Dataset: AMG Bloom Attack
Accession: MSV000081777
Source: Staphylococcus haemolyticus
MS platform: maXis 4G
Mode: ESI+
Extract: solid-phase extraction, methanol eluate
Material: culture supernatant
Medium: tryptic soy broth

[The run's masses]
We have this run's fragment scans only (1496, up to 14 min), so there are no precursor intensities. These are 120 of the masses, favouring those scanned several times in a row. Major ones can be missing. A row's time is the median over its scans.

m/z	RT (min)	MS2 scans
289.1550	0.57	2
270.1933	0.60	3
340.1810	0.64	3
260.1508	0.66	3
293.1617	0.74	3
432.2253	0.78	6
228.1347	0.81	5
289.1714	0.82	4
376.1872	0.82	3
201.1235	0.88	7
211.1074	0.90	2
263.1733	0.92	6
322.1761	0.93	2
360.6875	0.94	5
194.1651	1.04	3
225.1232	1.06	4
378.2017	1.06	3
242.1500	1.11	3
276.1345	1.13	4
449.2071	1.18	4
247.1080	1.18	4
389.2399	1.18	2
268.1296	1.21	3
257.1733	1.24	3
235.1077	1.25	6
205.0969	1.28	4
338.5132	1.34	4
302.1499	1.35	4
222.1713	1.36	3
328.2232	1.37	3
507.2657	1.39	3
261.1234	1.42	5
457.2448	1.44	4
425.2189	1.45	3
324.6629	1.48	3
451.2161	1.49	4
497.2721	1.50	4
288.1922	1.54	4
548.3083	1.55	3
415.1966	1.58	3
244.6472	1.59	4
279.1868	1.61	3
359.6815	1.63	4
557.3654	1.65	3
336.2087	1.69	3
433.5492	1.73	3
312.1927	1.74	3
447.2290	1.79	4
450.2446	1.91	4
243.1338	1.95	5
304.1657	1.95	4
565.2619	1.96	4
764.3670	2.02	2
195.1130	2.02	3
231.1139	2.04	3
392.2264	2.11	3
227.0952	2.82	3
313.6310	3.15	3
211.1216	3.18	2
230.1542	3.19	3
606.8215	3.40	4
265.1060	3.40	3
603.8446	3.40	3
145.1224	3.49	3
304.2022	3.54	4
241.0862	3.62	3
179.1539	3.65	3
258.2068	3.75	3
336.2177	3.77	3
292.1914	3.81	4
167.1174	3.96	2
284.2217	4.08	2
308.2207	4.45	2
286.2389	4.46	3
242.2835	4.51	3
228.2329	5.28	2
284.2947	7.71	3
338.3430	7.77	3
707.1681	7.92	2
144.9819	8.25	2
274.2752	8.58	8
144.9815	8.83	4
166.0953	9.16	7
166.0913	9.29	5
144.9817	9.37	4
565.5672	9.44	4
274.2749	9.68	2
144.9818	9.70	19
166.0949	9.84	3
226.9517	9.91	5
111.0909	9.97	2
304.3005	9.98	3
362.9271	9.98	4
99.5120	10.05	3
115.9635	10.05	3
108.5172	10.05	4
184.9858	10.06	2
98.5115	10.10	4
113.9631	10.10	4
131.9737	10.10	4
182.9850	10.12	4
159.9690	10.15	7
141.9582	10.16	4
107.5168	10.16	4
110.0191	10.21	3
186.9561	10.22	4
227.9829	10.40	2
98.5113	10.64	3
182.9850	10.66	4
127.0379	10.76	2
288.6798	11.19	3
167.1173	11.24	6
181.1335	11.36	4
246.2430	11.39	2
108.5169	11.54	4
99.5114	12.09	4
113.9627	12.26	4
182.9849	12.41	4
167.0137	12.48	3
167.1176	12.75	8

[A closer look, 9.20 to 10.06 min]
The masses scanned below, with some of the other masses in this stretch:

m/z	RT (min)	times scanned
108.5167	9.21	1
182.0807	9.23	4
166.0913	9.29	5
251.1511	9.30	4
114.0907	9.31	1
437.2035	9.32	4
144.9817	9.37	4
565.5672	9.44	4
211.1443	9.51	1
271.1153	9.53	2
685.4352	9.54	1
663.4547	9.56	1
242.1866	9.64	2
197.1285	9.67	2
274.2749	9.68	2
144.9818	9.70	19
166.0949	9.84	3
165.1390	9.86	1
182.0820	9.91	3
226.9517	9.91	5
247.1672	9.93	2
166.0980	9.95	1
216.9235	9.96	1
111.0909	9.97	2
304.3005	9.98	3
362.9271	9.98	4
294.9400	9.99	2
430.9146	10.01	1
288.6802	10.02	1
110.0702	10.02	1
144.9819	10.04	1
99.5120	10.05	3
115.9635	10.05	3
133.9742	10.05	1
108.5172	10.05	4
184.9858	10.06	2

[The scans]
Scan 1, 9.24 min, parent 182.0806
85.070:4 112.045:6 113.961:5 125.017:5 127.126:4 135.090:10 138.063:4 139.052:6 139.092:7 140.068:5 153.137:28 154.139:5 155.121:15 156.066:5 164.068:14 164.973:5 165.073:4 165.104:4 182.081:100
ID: Tentative composition C9H12NO3+. This scan alone may not settle the call.

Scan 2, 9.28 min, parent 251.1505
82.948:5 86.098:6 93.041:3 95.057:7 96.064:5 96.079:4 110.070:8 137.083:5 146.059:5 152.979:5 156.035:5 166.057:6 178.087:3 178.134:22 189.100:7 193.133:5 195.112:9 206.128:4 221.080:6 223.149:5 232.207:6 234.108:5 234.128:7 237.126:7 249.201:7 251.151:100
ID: Tentative composition C12H19N4O2+. This scan alone may not settle the call.

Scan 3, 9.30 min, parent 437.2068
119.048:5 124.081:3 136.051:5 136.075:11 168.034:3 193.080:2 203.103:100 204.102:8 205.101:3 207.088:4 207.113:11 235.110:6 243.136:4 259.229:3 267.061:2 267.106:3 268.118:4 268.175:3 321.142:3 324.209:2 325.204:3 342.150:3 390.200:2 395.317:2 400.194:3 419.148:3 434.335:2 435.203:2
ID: Ion C20H29N4O7+, likely [M+H]+ of C20H28N4O7; structure open. This scan alone may not settle the call.
Fragment ions: 207.113: C11H15N2O2+; 204.102: C12H14NO2+; 203.103: C8H15N2O4+; 136.075: C8H10NO+; 136.051: C6H6N3O+; 119.048: C8H7O+
Chance of each structure for C20H28N4O7 [M+H]+: CC(N)C(=O)NC(Cc1ccc(O)cc1)C(=O)N1CCCC1C(=O)NC(CO)C(=O)O (in silico), p=17%; other, p=83%

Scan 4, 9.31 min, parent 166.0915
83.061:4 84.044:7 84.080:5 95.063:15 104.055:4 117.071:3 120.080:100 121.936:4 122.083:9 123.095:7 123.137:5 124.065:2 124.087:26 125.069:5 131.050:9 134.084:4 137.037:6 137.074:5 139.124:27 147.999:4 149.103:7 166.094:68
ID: No formula scored well. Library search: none.

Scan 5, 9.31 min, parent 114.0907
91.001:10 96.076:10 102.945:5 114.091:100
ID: Tentative composition C6H12NO+.

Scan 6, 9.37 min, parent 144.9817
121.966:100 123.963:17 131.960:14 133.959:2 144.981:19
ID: Likely inorganic or metal-containing ion.

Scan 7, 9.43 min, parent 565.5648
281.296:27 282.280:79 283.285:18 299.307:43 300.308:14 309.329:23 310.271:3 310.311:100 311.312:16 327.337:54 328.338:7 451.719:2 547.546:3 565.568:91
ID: [M+H]+ of C36H72N2O2; probably N-[2-(hexadecanoylamino)ethyl]octadecanamide, CCCCCCCCCCCCCCCCCC(=O)NCCNC(=O)CCCCCCCCCCCCCCC or a near isomer.
Fragment ions: 565.568: precursor; 327.337: C20H43N2O+; 310.311: C20H40NO+; 299.307: C18H39N2O+; 282.280: C18H36NO+; 281.296: C18H37N2+

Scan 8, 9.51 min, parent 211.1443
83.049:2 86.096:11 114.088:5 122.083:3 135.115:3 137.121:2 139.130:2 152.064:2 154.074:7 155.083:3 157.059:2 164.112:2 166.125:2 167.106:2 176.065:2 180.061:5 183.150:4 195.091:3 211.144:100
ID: [M+H]+ of C11H18N2O2; a weak lead is Cyclo(proline-leucine), CC(C)CC1NC(=O)C2CCCN2C1=O or something close to it. Class: Carboxylic acids and derivatives.
Fragment ions: 211.144: precursor; 183.150: C10H19N2O+ loss of CO; 167.106: C10H15O2+ loss of CH4N2; 86.096: C5H12N+; 83.049: C5H7O+
Chance of each structure for C11H18N2O2 [M+H]+: Cyclo(proline-leucine), CC(C)CC1NC(=O)C2CCCN2C1=O, p=43%; CCCCC1NC(=O)C2CCCN2C1=O, p=7%; other, p=50%

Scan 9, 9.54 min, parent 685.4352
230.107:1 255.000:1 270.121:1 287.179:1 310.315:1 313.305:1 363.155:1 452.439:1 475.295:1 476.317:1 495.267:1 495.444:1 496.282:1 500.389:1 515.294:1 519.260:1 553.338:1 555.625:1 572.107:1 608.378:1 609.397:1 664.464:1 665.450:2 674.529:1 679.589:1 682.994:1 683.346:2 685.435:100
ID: Tentative composition C42H63NaO4P+. Another ion of the same compound would help confirm this.

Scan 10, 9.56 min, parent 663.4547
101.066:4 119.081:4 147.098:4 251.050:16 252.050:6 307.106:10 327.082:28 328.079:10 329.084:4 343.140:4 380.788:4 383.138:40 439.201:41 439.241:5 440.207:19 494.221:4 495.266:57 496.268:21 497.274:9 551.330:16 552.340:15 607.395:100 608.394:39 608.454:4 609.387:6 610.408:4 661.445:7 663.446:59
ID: [M+H]+ of C42H63O4P. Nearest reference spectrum Tris(2,4-di-tert-butylphenyl)phosphate, CC(C)(C)c1ccc(OP(=O)(Oc2ccc(C(C)(C)C)cc2C(C)(C)C)Oc2ccc(C(C)(C)C)cc2C(C)(C)C)c(C(C)(C)C)c1; the fit is partial, so an isomer is as likely. Class: Organic acids and derivatives / Organic phosphoric acids and derivatives.
Fragment ions: 663.446: precursor; 607.395: C38H56O4P+ loss of C4H8; 551.330: C34H48O4P+; 495.266: C30H40O4P+; 439.201: C26H32O4P+; 383.138: C22H24O4P+

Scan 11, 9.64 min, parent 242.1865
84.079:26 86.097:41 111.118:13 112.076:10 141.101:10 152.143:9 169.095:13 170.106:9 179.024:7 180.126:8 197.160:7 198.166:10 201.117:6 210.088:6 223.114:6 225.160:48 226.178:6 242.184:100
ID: Ion C12H24N3O2+, likely [M+H]+ of C12H23N3O2; structure open. This scan alone may not settle the call.
Fragment ions: 242.184: precursor; 225.160: C12H21N2O2+ loss of NH3; 169.095: C8H13N2O2+ loss of C4H11N; 152.143: C10H18N+ loss of C2H6N2O2; 141.101: C7H13N2O+; 112.076: C6H10NO+; 111.118: C8H15+; 86.097: C5H12N+
Chance of each structure: 3-(4-aminobutyl)-6-(2-methylpropyl)piperazine-2,5-dione, CC(C)CC1NC(=O)C(CCCCN)NC1=O as [M+H]+, p=25%; H-Lys-Leu-OH, CC(C)CC(NC(=O)C(N)CCCCN)C(=O)O as [M+H-H2O]+, p=4%; Lysyl-Isoleucine, CCC(C)C(NC(=O)C(N)CCCCN)C(=O)O as [M+H-H2O]+, p=3%; other, p=68%

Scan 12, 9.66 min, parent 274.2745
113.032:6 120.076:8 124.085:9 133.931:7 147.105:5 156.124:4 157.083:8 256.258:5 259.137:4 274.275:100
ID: Tentative composition C16H36NO2+. This scan alone may not settle the call.

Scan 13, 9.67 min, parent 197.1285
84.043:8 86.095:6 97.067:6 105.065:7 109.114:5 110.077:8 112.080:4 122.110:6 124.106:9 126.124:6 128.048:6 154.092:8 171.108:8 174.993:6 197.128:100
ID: Tentative composition C10H17N2O2+.

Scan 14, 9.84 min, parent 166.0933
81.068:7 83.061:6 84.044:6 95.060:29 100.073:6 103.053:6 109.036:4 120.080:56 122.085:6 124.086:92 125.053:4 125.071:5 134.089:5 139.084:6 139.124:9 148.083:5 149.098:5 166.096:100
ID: No formula scored well. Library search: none.

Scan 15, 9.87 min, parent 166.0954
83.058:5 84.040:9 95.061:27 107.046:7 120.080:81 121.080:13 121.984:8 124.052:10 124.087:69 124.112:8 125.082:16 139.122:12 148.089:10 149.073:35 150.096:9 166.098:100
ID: Tentative composition C8H12N3O+.

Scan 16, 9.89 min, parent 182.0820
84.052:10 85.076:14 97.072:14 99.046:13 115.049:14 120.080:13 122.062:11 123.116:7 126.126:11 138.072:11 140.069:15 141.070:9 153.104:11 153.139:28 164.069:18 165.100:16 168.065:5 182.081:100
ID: Tentative composition C9H12NO3+. This scan alone may not settle the call.

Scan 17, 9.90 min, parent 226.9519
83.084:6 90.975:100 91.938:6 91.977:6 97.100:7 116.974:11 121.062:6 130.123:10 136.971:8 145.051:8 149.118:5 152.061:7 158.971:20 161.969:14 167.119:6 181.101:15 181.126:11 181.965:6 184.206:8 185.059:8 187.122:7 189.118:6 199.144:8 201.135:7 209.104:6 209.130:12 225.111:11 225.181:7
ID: Likely salt cluster ion. This scan alone may not settle the call.

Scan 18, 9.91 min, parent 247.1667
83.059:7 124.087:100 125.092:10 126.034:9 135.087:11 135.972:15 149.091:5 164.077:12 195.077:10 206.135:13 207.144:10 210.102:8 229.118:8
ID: Tentative composition C12H19N6+.
Fragment ions: 124.087: C6H10N3+; 83.059: C4H7N2+

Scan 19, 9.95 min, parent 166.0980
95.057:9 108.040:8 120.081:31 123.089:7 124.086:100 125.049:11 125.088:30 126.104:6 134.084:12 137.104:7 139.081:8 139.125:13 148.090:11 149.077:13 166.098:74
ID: The ion is C8H12N3O+. This scan alone may not settle the call.

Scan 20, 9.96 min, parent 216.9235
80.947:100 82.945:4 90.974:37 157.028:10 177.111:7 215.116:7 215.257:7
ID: Likely salt cluster ion: C2O2ClF3Na3+.

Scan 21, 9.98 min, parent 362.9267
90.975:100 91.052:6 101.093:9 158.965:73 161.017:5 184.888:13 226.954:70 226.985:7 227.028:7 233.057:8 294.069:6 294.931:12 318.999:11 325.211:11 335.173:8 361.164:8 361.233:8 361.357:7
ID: Likely salt cluster ion.

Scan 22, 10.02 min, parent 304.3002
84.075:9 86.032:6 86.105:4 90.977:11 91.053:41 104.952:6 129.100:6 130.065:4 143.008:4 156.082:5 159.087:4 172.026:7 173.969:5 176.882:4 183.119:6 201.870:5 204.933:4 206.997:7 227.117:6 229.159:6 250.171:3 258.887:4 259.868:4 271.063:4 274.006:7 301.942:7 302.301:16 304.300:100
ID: Tentative composition C21H38N+.

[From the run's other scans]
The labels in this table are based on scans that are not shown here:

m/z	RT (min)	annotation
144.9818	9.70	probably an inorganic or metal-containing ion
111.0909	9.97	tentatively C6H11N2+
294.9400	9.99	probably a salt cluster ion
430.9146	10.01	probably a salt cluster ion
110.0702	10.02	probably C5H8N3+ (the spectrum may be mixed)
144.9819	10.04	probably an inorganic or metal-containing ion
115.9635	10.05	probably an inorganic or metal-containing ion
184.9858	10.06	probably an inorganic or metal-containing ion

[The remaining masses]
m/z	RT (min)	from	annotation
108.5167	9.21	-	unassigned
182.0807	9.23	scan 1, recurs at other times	tentatively C9H12NO3+ (perhaps background, or a peak's tail)
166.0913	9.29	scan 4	unassigned
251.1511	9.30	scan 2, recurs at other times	tentatively C12H19N4O2+ (perhaps background, or a peak's tail)
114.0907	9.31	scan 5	tentatively C6H12NO+
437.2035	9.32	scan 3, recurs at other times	probably C20H28N4O7 [M+H]+ (perhaps background, or a peak's tail)
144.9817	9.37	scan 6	probably an inorganic or metal-containing ion
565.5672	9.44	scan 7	likely N-[2-(hexadecanoylamino)ethyl]octadecanamide or an isomer, C36H72N2O2 [M+H]+, usually a lab contaminant
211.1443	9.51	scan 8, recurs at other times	tentatively Cyclo(proline-leucine) or an isomer, C11H18N2O2 [M+H]+ (perhaps background, or a peak's tail)
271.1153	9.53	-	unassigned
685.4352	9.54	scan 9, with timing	probably [M+Na]+ of the molecule that gives 663.4547 (tentatively Tris(2,4-di-tert-butylphenyl)phosphate or an isomer), usually a lab contaminant
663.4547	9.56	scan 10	tentatively Tris(2,4-di-tert-butylphenyl)phosphate or an isomer, C42H63O4P [M+H]+, usually a lab contaminant
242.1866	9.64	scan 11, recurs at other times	probably C12H23N3O2 [M+H]+ (perhaps background, or a peak's tail)
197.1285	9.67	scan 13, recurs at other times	tentatively C10H17N2O2+ (perhaps background, or a peak's tail)
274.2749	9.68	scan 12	tentatively C16H36NO2+
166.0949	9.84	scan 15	tentatively C8H12N3O+
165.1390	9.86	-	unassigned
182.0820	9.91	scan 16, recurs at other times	tentatively C9H12NO3+ (perhaps background, or a peak's tail)
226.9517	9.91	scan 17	probably a salt cluster ion
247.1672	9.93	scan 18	tentatively C12H19N6+
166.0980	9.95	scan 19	probably C8H12N3O+
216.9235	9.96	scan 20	probably a salt cluster ion
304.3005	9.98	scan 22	tentatively C21H38N+
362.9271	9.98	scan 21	probably a salt cluster ion
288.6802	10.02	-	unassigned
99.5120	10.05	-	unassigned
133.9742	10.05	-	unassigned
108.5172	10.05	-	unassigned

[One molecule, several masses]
- At 9.56 min, 2 masses probably come from one molecule, tentatively Tris(2,4-di-tert-butylphenyl)phosphate or an isomer (C42H63O4P), usually a lab contaminant: 663.4547 [M+H]+ and 685.4352 [M+Na]+.